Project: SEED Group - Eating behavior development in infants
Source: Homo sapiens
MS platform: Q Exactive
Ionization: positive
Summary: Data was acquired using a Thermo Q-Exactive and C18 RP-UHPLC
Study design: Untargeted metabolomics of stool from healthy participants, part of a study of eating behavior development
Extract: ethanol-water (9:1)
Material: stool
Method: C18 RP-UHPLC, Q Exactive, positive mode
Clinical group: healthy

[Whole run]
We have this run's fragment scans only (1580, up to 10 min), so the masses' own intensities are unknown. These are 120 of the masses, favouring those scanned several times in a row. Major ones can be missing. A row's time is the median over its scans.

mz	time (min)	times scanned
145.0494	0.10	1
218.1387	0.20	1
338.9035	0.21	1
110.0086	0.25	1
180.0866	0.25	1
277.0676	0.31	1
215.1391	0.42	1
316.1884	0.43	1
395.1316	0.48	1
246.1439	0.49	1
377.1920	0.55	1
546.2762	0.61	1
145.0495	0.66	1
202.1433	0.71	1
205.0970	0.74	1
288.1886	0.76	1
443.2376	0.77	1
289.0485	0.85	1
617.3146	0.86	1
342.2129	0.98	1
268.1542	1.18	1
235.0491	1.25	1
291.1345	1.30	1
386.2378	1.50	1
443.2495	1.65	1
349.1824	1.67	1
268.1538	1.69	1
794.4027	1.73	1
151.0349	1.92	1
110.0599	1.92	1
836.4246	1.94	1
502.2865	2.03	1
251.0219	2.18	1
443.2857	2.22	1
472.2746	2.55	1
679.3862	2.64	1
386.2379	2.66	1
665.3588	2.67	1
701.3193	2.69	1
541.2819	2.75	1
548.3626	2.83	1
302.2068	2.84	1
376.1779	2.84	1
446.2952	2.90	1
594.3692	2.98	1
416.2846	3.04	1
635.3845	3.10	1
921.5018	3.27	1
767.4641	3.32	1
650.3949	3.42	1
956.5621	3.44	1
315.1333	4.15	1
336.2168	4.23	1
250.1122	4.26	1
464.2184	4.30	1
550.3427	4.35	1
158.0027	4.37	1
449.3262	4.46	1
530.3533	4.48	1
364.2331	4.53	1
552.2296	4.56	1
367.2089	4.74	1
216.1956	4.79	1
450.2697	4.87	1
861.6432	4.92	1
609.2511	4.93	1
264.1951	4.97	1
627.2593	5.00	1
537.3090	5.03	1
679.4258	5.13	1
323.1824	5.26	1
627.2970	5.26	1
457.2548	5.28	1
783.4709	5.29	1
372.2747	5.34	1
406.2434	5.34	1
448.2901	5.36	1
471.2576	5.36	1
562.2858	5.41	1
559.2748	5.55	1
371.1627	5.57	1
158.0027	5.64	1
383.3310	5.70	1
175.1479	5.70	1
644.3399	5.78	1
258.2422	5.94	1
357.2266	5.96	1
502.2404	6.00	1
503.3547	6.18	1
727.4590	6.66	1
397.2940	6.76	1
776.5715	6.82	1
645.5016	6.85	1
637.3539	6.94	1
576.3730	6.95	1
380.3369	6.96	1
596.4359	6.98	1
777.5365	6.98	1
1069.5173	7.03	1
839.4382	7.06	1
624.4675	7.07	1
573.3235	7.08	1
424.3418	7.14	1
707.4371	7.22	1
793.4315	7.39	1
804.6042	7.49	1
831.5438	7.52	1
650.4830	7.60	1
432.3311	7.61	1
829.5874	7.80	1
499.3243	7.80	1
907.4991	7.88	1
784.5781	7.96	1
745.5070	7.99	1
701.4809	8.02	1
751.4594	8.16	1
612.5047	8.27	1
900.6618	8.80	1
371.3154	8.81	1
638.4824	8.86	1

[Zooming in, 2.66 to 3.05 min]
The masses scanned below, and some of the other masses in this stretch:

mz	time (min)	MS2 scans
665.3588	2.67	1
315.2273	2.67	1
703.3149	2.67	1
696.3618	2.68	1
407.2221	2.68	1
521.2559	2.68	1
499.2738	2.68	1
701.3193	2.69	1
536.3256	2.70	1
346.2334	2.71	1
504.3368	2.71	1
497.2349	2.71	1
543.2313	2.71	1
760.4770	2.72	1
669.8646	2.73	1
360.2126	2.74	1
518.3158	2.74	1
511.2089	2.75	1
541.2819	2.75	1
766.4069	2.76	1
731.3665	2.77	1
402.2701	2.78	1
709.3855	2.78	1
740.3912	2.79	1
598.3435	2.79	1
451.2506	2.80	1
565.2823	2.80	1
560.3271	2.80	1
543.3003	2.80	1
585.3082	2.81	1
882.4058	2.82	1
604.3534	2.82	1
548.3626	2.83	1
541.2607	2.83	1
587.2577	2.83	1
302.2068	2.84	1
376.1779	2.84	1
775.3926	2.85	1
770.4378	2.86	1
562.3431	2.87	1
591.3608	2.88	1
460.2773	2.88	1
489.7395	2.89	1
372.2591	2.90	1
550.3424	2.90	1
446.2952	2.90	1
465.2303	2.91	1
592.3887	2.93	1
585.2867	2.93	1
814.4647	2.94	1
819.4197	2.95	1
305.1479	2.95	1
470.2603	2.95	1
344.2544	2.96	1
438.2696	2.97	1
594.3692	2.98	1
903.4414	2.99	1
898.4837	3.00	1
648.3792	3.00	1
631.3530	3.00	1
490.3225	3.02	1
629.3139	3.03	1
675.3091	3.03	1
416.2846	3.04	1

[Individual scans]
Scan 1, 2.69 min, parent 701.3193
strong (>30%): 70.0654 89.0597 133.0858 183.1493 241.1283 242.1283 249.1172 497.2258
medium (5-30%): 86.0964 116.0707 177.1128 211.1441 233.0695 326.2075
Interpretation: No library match. No formula scored well. Fragments with one fitting formula: 116.0707 C5H10NO2+, 89.0597 C4H9O2+, 86.0964 C5H12N+, 70.0654 C4H8N+. Commonly read as 89.0597 (polyethylene glycol unit), 86.0964 (leucine or isoleucine immonium), 70.0654 (proline immonium), though other structures fit.

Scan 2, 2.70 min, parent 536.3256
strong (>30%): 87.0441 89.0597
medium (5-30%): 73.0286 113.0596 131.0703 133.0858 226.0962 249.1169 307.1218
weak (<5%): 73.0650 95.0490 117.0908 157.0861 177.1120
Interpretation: Likely formula C22H46O13 ([M+NH4]+, ion C22H50NO13+). Estimated probability 0.82.
Annotated peaks:
- 73.0286 C3H5O2+
- 73.0650 C4H9O+
- 87.0441 C4H7O2+
- 89.0597 C4H9O2+
- 95.0490 C6H7O+
- 113.0596 C6H9O2+
- 117.0908 C6H13O2+
- 131.0703 C6H11O3+
- 157.0861 C8H13O3+
- 177.1120 C8H17O4+

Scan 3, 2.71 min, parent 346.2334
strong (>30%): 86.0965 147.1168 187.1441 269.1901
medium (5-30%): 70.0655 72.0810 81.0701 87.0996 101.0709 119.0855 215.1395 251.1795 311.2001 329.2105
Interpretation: Likely formula C16H31N3O5 ([M+H]+, ion C16H32N3O5+). Estimated probability 0.99.
Ranked candidates for C16H31N3O5 [M+H]+:
- 0.08 Thr-Ile-Ile, CCC(C)C(NC(=O)C(NC(=O)C(N)C(C)O)C(C)CC)C(=O)O
- 0.04 Thr-Leu-Ile, CCC(C)C(NC(=O)C(CC(C)C)NC(=O)C(N)C(C)O)C(=O)O
- 0.88 something else
Annotated peaks:
- 70.0655 C4H8N+
- 72.0810 C4H10N+
- 81.0701 C6H9+
- 86.0965 C5H12N+
- 101.0709 C4H9N2O+
- 119.0855 C9H11+
- 147.1168 C11H15+
- 187.1441 C9H19N2O2+
- 215.1395 C10H19N2O3+

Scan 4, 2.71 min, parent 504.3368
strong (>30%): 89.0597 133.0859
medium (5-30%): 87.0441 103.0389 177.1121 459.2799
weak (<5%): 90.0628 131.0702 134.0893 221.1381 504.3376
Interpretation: [M+NH4]+ of C22H46O11; best candidate, uncertain: CCOCCOCCOCCOCCOCCOCCOCCOCCOCCOCCO. Estimated probability 0.64. Class: Organooxygen compounds.
Ranked candidates for C22H46O11 [M+NH4]+:
- 0.64 CCOCCOCCOCCOCCOCCOCCOCCOCCOCCOCCO
- 0.03 OCCOCCOCCOCCOCCCCOCCOCCOCCOCCOCCO
- 0.33 something else
Annotated peaks:
- 87.0441 C4H7O2+
- 89.0597 C4H9O2+
- 103.0389 C4H7O3+
- 177.1121 C8H17O4+
- 459.2799 C20H43O11+ (C2H7N lost)
- 504.3376 C22H50NO11+ precursor

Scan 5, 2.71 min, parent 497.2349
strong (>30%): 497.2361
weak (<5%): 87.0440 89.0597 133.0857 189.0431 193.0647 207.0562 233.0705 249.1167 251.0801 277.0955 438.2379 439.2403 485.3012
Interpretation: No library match. No formula scored well. Fragments with one fitting formula: 89.0597 C4H9O2+, 87.0440 C4H7O2+. Commonly read as 89.0597 (polyethylene glycol unit), though other structures fit.

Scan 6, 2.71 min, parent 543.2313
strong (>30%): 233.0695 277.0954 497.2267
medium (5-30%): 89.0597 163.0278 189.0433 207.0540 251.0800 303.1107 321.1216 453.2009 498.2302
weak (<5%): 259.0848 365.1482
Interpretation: Best ion formula, uncertain: C26H36N2NaO9+. This ion alone may not settle the call. Estimated probability 0.69.
Annotated peaks:
- 89.0597 C4H9O2+
- 233.0695 C13H10N2NaO+
- 251.0800 C13H12N2NaO2+
- 259.0848 C15H12N2NaO+
- 277.0954 C15H14N2NaO2+
- 303.1107 C17H16N2NaO2+
- 321.1216 C17H18N2NaO3+
- 365.1482 C19H22N2NaO4+
- 497.2267 C25H34N2NaO7+ (CH2O2 lost)

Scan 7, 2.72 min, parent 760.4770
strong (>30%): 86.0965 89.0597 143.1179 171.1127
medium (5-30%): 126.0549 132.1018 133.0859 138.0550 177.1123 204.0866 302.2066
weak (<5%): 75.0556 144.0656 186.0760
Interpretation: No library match. No formula scored well. Fragments with one fitting formula: 171.1127 C8H15N2O2+, 143.1179 C7H15N2O+, 138.0550 C7H8NO2+, 132.1018 C6H14NO2+, 126.0549 C6H8NO2+, 89.0597 C4H9O2+, 86.0965 C5H12N+. Commonly read as 89.0597 (polyethylene glycol unit), 86.0965 (leucine or isoleucine immonium), though other structures fit.

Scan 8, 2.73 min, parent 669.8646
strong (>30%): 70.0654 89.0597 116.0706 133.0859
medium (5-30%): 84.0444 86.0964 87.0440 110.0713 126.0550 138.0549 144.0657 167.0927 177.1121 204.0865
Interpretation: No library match. No formula scored well. Fragments with one fitting formula: 167.0927 C7H11N4O+, 144.0657 C6H10NO3+, 138.0549 C7H8NO2+, 126.0550 C6H8NO2+, 116.0706 C5H10NO2+, 110.0713 C5H8N3+, 89.0597 C4H9O2+, 87.0440 C4H7O2+, 86.0964 C5H12N+, 84.0444 C4H6NO+, 70.0654 C4H8N+. Commonly read as 110.0713 (histidine immonium), 89.0597 (polyethylene glycol unit), 70.0654 (proline immonium), though other structures fit.

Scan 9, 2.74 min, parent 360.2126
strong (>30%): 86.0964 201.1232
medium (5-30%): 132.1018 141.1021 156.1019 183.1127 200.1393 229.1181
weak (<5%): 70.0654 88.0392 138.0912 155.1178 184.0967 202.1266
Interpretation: Likely formula C16H29N3O6 ([M+H]+, ion C16H30N3O6+). Estimated probability 0.99.
Ranked candidates for C16H29N3O6 [M+H]+:
- 0.11 Asp-Ile-Ile, CCC(C)C(NC(=O)C(NC(=O)C(N)CC(=O)O)C(C)CC)C(=O)O
- 0.08 Asp-Leu-Ile, CCC(C)C(NC(=O)C(CC(C)C)NC(=O)C(N)CC(=O)O)C(=O)O
- 0.07 Asp-Leu-Leu, CC(C)CC(NC(=O)C(CC(C)C)NC(=O)C(N)CC(=O)O)C(=O)O
- 0.07 Asp-Ile-Leu, CCC(C)C(NC(=O)C(N)CC(=O)O)C(=O)NC(CC(C)C)C(=O)O
- 0.67 something else
Annotated peaks:
- 70.0654 C4H8N+
- 86.0964 C5H12N+
- 132.1018 C6H14NO2+
- 141.1021 C7H13N2O+
- 156.1019 C8H14NO2+
- 183.1127 C9H15N2O2+
- 200.1393 C9H18N3O2+
- 201.1232 C9H17N2O3+
- 229.1181 C10H17N2O4+

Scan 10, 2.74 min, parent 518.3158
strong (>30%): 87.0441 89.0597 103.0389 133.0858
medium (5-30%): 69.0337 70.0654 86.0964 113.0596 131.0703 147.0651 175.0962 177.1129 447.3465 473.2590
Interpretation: Likely formula C22H44O12 ([M+NH4]+, ion C22H48NO12+). Estimated probability 0.90.
Ranked candidates for C22H44O12 [M+NH4]+:
- 0.20 CCOC(=O)COCCOCCOCCOCCOCCOCCOCCOCCOCCO (in silico)
- 0.03 COC(=O)CCOCCOCCOCCOCCOCCOCCOCCOCCOCCO
- 0.77 something else
Annotated peaks:
- 69.0337 C4H5O+
- 87.0441 C4H7O2+
- 89.0597 C4H9O2+
- 103.0389 C4H7O3+
- 113.0596 C6H9O2+
- 131.0703 C6H11O3+
- 147.0651 C6H11O4+
- 175.0962 C8H15O4+
- 177.1129 C8H17O4+
- 473.2590 C20H41O12+ (C2H7N lost)

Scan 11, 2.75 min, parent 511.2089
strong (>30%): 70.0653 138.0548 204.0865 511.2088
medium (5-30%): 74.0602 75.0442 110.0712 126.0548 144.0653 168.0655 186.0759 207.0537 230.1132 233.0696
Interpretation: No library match. No formula scored well. Fragments with one fitting formula: 168.0655 C8H10NO3+, 144.0653 C6H10NO3+, 138.0548 C7H8NO2+, 126.0548 C6H8NO2+, 110.0712 C5H8N3+, 75.0442 C3H7O2+, 74.0602 C3H8NO+, 70.0653 C4H8N+. Commonly read as 110.0712 (histidine immonium), 70.0653 (proline immonium), though other structures fit.

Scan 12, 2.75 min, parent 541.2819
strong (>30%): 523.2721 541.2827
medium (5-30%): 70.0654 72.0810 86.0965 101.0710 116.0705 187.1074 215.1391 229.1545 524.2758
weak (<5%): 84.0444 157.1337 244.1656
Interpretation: Appears at about the same time as scan 2, and the two masses fit one molecule, C22H46O13, as [M+NH4]+ there and [M+Na]+ here. Going by this scan only: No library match. Tentative formulas, best first: C30H42N2O5P+, score 0.35. Losses from the precursor: H2O to 523.2721. Fragments with one fitting formula: 157.1337 C8H17N2O+, 116.0705 C5H10NO2+, 101.0710 C4H9N2O+, 86.0965 C5H12N+, 84.0444 C4H6NO+, 72.0810 C4H10N+, 70.0654 C4H8N+. Commonly read as 86.0965 (leucine or isoleucine immonium), 70.0654 (proline immonium), though other structures fit.

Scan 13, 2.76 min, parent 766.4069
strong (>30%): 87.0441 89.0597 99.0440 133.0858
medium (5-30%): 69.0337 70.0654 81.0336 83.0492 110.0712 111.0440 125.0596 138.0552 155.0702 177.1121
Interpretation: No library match. No formula scored well. Fragments with one fitting formula: 155.0702 C8H11O3+, 138.0552 C7H8NO2+, 125.0596 C7H9O2+, 111.0440 C6H7O2+, 110.0712 C5H8N3+, 99.0440 C5H7O2+, 89.0597 C4H9O2+, 87.0441 C4H7O2+, 83.0492 C5H7O+, 81.0336 C5H5O+, 70.0654 C4H8N+, 69.0337 C4H5O+. Commonly read as 89.0597 (polyethylene glycol unit), though other structures fit.

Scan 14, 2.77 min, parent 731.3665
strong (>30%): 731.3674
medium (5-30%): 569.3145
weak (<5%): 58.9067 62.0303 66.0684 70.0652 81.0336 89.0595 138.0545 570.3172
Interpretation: Likely formula C30H60O18 ([M+Na]+, ion C30H60NaO18+). Estimated probability 0.75.
Ranked candidates for C30H60O18 [M+Na]+:
- 0.16 OCCOCCOCCOCCOCCOCCOCCOCCOCCOCCOCCOCCOC1OC(CO)C(O)C(O)C1O (in silico)
- 0.84 something else
Annotated peaks:
- 81.0336 C5H5O+
- 89.0595 C4H9O2+
- 569.3145 C24H50NaO13+
- 731.3674 C30H60NaO18+ precursor

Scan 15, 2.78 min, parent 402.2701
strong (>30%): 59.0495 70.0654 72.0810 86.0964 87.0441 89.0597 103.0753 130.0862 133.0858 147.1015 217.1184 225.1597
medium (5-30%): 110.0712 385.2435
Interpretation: Best ion formula, uncertain: C17H40NO9+. A better scan would help confirm this. Estimated probability 0.88.
Annotated peaks:
- 59.0495 C3H7O+
- 87.0441 C4H7O2+
- 89.0597 C4H9O2+
- 103.0753 C5H11O2+
- 147.1015 C7H15O3+
- 385.2435 C17H37O9+ (NH3 lost)

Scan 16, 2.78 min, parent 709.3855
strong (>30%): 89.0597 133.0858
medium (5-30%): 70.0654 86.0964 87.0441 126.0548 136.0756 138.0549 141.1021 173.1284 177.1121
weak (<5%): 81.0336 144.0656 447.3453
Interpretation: Comes out with scan 14, and the two masses fit one molecule, C30H60O18, as [M+Na]+ there and [M+H]+ here. From this scan alone: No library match. No formula scored well. Fragments with one fitting formula: 173.1284 C8H17N2O2+, 141.1021 C7H13N2O+, 138.0549 C7H8NO2+, 136.0756 C8H10NO+, 126.0548 C6H8NO2+, 89.0597 C4H9O2+, 87.0441 C4H7O2+, 86.0964 C5H12N+, 70.0654 C4H8N+. Commonly read as 136.0756 (tyrosine immonium), 89.0597 (polyethylene glycol unit), 70.0654 (proline immonium), though other structures fit.

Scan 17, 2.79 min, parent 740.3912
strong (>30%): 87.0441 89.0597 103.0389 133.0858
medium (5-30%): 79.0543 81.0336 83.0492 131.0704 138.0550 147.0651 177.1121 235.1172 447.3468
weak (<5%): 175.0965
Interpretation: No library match. Tentative formulas, best first: C30H62NO19+, score 0.23. Fragments with one fitting formula: 138.0550 C7H8NO2+, 131.0704 C6H11O3+, 103.0389 C4H7O3+, 89.0597 C4H9O2+, 87.0441 C4H7O2+, 83.0492 C5H7O+, 81.0336 C5H5O+, 79.0543 C6H7+. Commonly read as 89.0597 (polyethylene glycol unit), though other structures fit.

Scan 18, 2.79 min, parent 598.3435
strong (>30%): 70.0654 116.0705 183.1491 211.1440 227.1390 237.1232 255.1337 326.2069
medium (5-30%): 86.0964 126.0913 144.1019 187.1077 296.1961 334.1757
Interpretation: Likely formula C28H47N5O9 ([M+H]+, ion C28H48N5O9+). Estimated probability 0.71.
Ranked candidates for C28H47N5O9 [M+H]+:
- 0.08 CCCC(NC(C)=O)C(=O)NC(C(=O)N1CCCC1C(=O)NC(C(=O)NC(CCC(=O)O)C(=O)O)C(C)CC)C(C)C (in silico)
- 0.05 CCCC(NC(=O)C(CC(C)C)NC(=O)C1CCCN1C=O)C(=O)NC(CC(C)C)C(=O)NC(CCC(=O)O)C(=O)O (in silico)
- 0.87 something else
Annotated peaks:
- 70.0654 C4H8N+
- 86.0964 C5H12N+
- 116.0705 C5H10NO2+
- 126.0913 C7H12NO+
- 144.1019 C7H14NO2+
- 183.1491 C10H19N2O+
- 187.1077 C8H15N2O3+
- 211.1440 C11H19N2O2+
- 227.1390 C11H19N2O3+
- 237.1232 C12H17N2O3+
- 255.1337 C12H19N2O4+
- 296.1961 C15H26N3O3+
- 326.2069 C16H28N3O4+
- 334.1757 C17H24N3O4+

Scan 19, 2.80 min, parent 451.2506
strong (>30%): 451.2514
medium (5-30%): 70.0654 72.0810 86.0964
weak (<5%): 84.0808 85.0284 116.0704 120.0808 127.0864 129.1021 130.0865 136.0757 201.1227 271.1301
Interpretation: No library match. Tentative formulas, best first: C17H35N6O8+, score 0.15. Fragments with one fitting formula: 136.0757 C8H10NO+, 130.0865 C6H12NO2+, 129.1021 C6H13N2O+, 127.0864 C6H11N2O+, 120.0808 C8H10N+, 116.0704 C5H10NO2+, 86.0964 C5H12N+, 85.0284 C4H5O2+, 84.0808 C5H10N+, 72.0810 C4H10N+, 70.0654 C4H8N+. Commonly read as 136.0757 (tyrosine immonium), 120.0808 (phenylalanine immonium), 86.0964 (leucine or isoleucine immonium), though other structures fit.

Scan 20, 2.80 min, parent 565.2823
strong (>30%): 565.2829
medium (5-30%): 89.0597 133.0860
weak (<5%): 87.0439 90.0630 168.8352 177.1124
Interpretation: Likely formula C24H46O13 ([M+Na]+, ion C24H46NaO13+). This ion alone may not settle the call. Estimated probability 0.81.
Annotated peaks:
- 87.0439 C4H7O2+
- 89.0597 C4H9O2+
- 177.1124 C8H17O4+
- 565.2829 C24H46NaO13+ precursor

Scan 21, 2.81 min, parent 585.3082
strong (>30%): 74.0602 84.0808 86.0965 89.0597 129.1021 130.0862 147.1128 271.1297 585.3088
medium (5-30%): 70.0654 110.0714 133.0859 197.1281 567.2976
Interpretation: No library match. Tentative formulas, best first: C22H45N6O12+, score 0.08. Losses from the precursor: H2O to 567.2976. Fragments with one fitting formula: 147.1128 C6H15N2O2+, 130.0862 C6H12NO2+, 129.1021 C6H13N2O+, 89.0597 C4H9O2+, 86.0965 C5H12N+, 84.0808 C5H10N+, 74.0602 C3H8NO+, 70.0654 C4H8N+. Commonly read as 89.0597 (polyethylene glycol unit), 86.0965 (leucine or isoleucine immonium), 84.0808 (lysine or pipecolate immonium), though other structures fit.

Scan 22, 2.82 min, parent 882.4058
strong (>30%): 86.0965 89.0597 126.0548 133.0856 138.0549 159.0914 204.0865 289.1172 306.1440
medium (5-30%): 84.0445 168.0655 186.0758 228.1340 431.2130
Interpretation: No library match. No formula scored well. Fragments with one fitting formula: 168.0655 C8H10NO3+, 159.0914 C10H11N2+, 138.0549 C7H8NO2+, 126.0548 C6H8NO2+, 89.0597 C4H9O2+, 86.0965 C5H12N+, 84.0445 C4H6NO+. Commonly read as 159.0914 (tryptophan immonium), 89.0597 (polyethylene glycol unit), 86.0965 (leucine or isoleucine immonium), though other structures fit.

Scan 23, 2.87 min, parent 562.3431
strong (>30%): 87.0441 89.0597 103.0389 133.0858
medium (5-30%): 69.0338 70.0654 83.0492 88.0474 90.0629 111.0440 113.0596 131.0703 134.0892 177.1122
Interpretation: Likely formula C24H48O13 ([M+NH4]+, ion C24H52NO13+). Estimated probability 0.89.
Ranked candidates for C24H48O13 [M+NH4]+:
- 0.40 COC(=O)CCOCCOCCOCCOCCOCCOCCOCCOCCOCCOCCO
- 0.04 O=C(O)CCCOCCOCCOCCOCCOCCOCCOCCOCCOCCOCCO (in silico)
- 0.56 something else
Annotated peaks:
- 69.0338 C4H5O+
- 83.0492 C5H7O+
- 87.0441 C4H7O2+
- 89.0597 C4H9O2+
- 103.0389 C4H7O3+
- 111.0440 C6H7O2+
- 113.0596 C6H9O2+
- 131.0703 C6H11O3+
- 177.1122 C8H17O4+

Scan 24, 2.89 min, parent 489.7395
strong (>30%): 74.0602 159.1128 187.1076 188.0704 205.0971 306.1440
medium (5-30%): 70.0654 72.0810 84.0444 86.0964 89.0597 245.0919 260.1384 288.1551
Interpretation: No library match. No formula scored well. Fragments with one fitting formula: 159.1128 C7H15N2O2+, 89.0597 C4H9O2+, 86.0964 C5H12N+, 84.0444 C4H6NO+, 74.0602 C3H8NO+, 72.0810 C4H10N+, 70.0654 C4H8N+. Commonly read as 70.0654 (proline immonium), though other structures fit.

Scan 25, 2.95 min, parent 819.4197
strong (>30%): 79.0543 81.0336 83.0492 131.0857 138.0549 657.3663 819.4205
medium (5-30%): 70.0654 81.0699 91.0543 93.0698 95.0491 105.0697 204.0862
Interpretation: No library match. No formula scored well. Losses from the precursor: C6H10O5 to 657.3663. Fragments with one fitting formula: 138.0549 C7H8NO2+, 131.0857 C10H11+, 105.0697 C8H9+, 95.0491 C6H7O+, 93.0698 C7H9+, 91.0543 C7H7+, 83.0492 C5H7O+, 81.0699 C6H9+, 81.0336 C5H5O+, 79.0543 C6H7+, 70.0654 C4H8N+. Commonly read as 91.0543 (benzyl or tropylium), 70.0654 (proline immonium), though other structures fit.

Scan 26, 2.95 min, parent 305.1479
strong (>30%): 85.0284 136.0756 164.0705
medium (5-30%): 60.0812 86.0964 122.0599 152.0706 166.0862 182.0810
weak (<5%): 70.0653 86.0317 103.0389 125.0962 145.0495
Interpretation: Best ion formula, uncertain: C16H21N2O4+. Estimated probability 0.53.
Annotated peaks:
- 60.0812 C3H10N+
- 85.0284 C4H5O2+
- 86.0964 C5H12N+
- 122.0599 C7H8NO+
- 136.0756 C8H10NO+
- 145.0495 C6H9O4+
- 152.0706 C8H10NO2+
- 164.0705 C9H10NO2+
- 166.0862 C9H12NO2+
- 182.0810 C9H12NO3+

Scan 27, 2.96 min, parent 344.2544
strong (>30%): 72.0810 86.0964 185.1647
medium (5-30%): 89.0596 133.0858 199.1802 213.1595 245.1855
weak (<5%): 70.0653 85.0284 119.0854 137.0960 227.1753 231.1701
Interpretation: Likely formula C17H33N3O4 ([M+H]+, ion C17H34N3O4+). Estimated probability 0.98. Class: Polypeptides.
Ranked candidates for C17H33N3O4 [M+H]+:
- 0.06 Val-Ile-Ile, CCC(C)C(NC(=O)C(NC(=O)C(N)C(C)C)C(C)CC)C(=O)O
- 0.04 Val-Ile-Leu, CCC(C)C(NC(=O)C(N)C(C)C)C(=O)NC(CC(C)C)C(=O)O
- 0.03 Val-Leu-Ile, CCC(C)C(NC(=O)C(CC(C)C)NC(=O)C(N)C(C)C)C(=O)O
- 0.87 something else
Annotated peaks:
- 70.0653 C4H8N+
- 72.0810 C4H10N+
- 85.0284 C4H5O2+
- 86.0964 C5H12N+
- 185.1647 C10H21N2O+
- 199.1802 C11H23N2O+
- 213.1595 C11H21N2O2+
- 227.1753 C12H23N2O2+
- 231.1701 C11H23N2O3+
- 245.1855 C12H25N2O3+ (C5H9NO lost)

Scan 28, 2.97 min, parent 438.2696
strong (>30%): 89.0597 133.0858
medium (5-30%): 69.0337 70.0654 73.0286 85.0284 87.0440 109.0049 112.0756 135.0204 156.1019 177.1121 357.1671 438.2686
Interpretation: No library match. Tentative formulas, best first: C20H40NO9+, score 0.44. Fragments with one fitting formula: 156.1019 C8H14NO2+, 112.0756 C6H10NO+, 89.0597 C4H9O2+, 87.0440 C4H7O2+, 85.0284 C4H5O2+, 73.0286 C3H5O2+, 70.0654 C4H8N+, 69.0337 C4H5O+. Commonly read as 89.0597 (polyethylene glycol unit), though other structures fit.

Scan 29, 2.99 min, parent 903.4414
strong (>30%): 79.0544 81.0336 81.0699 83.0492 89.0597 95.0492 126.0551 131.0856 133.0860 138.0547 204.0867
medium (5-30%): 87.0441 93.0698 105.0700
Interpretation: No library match. No formula scored well. Fragments with one fitting formula: 138.0547 C7H8NO2+, 131.0856 C10H11+, 126.0551 C6H8NO2+, 105.0700 C8H9+, 95.0492 C6H7O+, 93.0698 C7H9+, 89.0597 C4H9O2+, 87.0441 C4H7O2+, 83.0492 C5H7O+, 81.0699 C6H9+, 81.0336 C5H5O+, 79.0544 C6H7+. Commonly read as 89.0597 (polyethylene glycol unit), though other structures fit.

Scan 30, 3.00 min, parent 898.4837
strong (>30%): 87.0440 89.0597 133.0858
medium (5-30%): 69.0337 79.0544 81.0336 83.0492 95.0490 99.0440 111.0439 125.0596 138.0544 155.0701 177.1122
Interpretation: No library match. No formula scored well. Fragments with one fitting formula: 155.0701 C8H11O3+, 125.0596 C7H9O2+, 111.0439 C6H7O2+, 99.0440 C5H7O2+, 95.0490 C6H7O+, 89.0597 C4H9O2+, 87.0440 C4H7O2+, 83.0492 C5H7O+, 81.0336 C5H5O+, 79.0544 C6H7+, 69.0337 C4H5O+. Commonly read as 89.0597 (polyethylene glycol unit), though other structures fit.

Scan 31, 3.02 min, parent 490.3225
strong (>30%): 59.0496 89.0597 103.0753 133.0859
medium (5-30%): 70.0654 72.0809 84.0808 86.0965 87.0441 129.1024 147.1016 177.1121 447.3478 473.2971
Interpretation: Likely COCCOCCOCCOCCOCCOCCOCCOCCOCCOCCO (C21H44O11, [M+NH4]+). Estimated probability 0.72. Class: Organooxygen compounds.
Ranked candidates for C21H44O11 [M+NH4]+:
- 0.72 COCCOCCOCCOCCOCCOCCOCCOCCOCCOCCO
- 0.28 something else
Annotated peaks:
- 59.0496 C3H7O+
- 87.0441 C4H7O2+
- 89.0597 C4H9O2+
- 103.0753 C5H11O2+ from *CCOCCOC
- 147.1016 C7H15O3+ from *CCOCCOCCOC
- 177.1121 C8H17O4+
- 473.2971 C21H45O11+ (NH3 lost)

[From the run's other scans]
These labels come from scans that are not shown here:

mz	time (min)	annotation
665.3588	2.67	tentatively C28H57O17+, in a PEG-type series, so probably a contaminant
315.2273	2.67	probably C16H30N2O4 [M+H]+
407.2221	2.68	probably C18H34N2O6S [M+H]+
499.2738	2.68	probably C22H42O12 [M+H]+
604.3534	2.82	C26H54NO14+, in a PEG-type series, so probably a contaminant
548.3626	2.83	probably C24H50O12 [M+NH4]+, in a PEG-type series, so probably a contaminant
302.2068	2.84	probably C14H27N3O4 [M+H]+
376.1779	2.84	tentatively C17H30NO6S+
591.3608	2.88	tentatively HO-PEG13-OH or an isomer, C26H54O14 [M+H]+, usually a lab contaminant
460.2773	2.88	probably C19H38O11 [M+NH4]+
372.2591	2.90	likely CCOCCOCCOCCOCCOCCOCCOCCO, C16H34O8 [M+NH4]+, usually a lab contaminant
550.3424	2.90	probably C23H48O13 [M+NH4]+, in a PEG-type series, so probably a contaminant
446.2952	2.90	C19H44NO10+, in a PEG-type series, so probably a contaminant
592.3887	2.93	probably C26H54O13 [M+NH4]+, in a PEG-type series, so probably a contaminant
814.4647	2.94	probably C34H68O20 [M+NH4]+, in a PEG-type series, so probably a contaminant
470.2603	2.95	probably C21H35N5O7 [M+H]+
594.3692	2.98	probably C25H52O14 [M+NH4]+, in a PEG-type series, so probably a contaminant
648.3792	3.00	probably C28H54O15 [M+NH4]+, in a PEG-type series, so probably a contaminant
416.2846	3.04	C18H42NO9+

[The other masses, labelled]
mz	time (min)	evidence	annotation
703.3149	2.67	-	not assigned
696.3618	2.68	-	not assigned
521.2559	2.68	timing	probably [M+Na]+ of the molecule that gives 499.2738 (C22H42O12)
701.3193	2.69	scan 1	not assigned
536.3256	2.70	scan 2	probably C22H46O13 [M+NH4]+
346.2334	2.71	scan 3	probably C16H31N3O5 [M+H]+
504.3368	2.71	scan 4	tentatively CCOCCOCCOCCOCCOCCOCCOCCOCCOCCOCCO, C22H46O11 [M+NH4]+, usually a lab contaminant
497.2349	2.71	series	likely a PEG-type polymer or detergent, one of a series with steps of C2H4O
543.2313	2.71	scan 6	tentatively C26H36N2NaO9+
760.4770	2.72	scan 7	not assigned
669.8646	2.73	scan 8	not assigned
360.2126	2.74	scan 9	probably C16H29N3O6 [M+H]+
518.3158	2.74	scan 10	probably C22H44O12 [M+NH4]+
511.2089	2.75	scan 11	not assigned
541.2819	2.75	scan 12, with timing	probably [M+Na]+ of the molecule that gives 536.3256 (C22H46O13)
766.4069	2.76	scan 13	not assigned
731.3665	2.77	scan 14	probably C30H60O18 [M+Na]+, in a PEG-type series, so probably a contaminant
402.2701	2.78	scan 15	tentatively C17H40NO9+, in a PEG-type series, so probably a contaminant
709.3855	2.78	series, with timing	probably [M+H]+ of the molecule that gives 731.3665 (C30H60O18), in a PEG-type series, so probably a contaminant
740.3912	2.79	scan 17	not assigned
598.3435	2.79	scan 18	probably C28H47N5O9 [M+H]+
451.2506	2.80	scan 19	not assigned
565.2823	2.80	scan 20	probably C24H46O13 [M+Na]+
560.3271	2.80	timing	probably [M+NH4]+ of the molecule that gives 565.2823 (C24H46O13)
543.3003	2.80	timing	probably [M+H]+ of the molecule that gives 565.2823 (C24H46O13)
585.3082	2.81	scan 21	not assigned
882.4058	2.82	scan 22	not assigned
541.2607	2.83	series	likely a PEG-type polymer or detergent, one of a series with steps of C2H4O
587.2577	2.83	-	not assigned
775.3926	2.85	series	likely a PEG-type polymer or detergent, one of a series with steps of C2H4O
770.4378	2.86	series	likely a PEG-type polymer or detergent, one of a series with steps of C2H4O
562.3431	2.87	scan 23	probably C24H48O13 [M+NH4]+
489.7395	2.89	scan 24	not assigned
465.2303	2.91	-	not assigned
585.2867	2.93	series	likely a PEG-type polymer or detergent, one of a series with steps of C2H4O
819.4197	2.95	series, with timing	probably [M+Na]+ of the molecule that gives 814.4647 (C34H68O20), in a PEG-type series, so probably a contaminant
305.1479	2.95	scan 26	tentatively C16H21N2O4+
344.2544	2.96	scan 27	probably C17H33N3O4 [M+H]+
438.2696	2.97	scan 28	not assigned
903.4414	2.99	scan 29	not assigned
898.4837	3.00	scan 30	not assigned
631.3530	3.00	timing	probably [M+H]+ of the molecule that gives 648.3792 (C28H54O15), in a PEG-type series, so probably a contaminant
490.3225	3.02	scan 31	likely COCCOCCOCCOCCOCCOCCOCCOCCOCCOCCO, C21H44O11 [M+NH4]+, usually a lab contaminant
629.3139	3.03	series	likely a PEG-type polymer or detergent, one of a series with steps of C2H4O
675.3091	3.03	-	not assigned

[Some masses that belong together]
- At 2.68 min, 2 masses probably come from one molecule, C22H42O12: 499.2738 [M+H]+ and 521.2559 [M+Na]+.
- At 2.70 min, 2 masses probably come from one molecule, C22H46O13: 536.3256 [M+NH4]+ and 541.2819 [M+Na]+.
- At 2.77 min, 2 masses probably come from one molecule, C30H60O18, in a PEG-type series, so probably a contaminant: 731.3665 [M+Na]+ and 709.3855 [M+H]+.
- At 2.80 min, 3 masses probably come from one molecule, C24H46O13: 565.2823 [M+Na]+, 543.3003 [M+H]+ and 560.3271 [M+NH4]+.
- At 2.94 min, 2 masses probably come from one molecule, C34H68O20, in a PEG-type series, so probably a contaminant: 814.4647 [M+NH4]+ and 819.4197 [M+Na]+.
- At 3.00 min, 2 masses probably come from one molecule, C28H54O15, in a PEG-type series, so probably a contaminant: 648.3792 [M+NH4]+ and 631.3530 [M+H]+.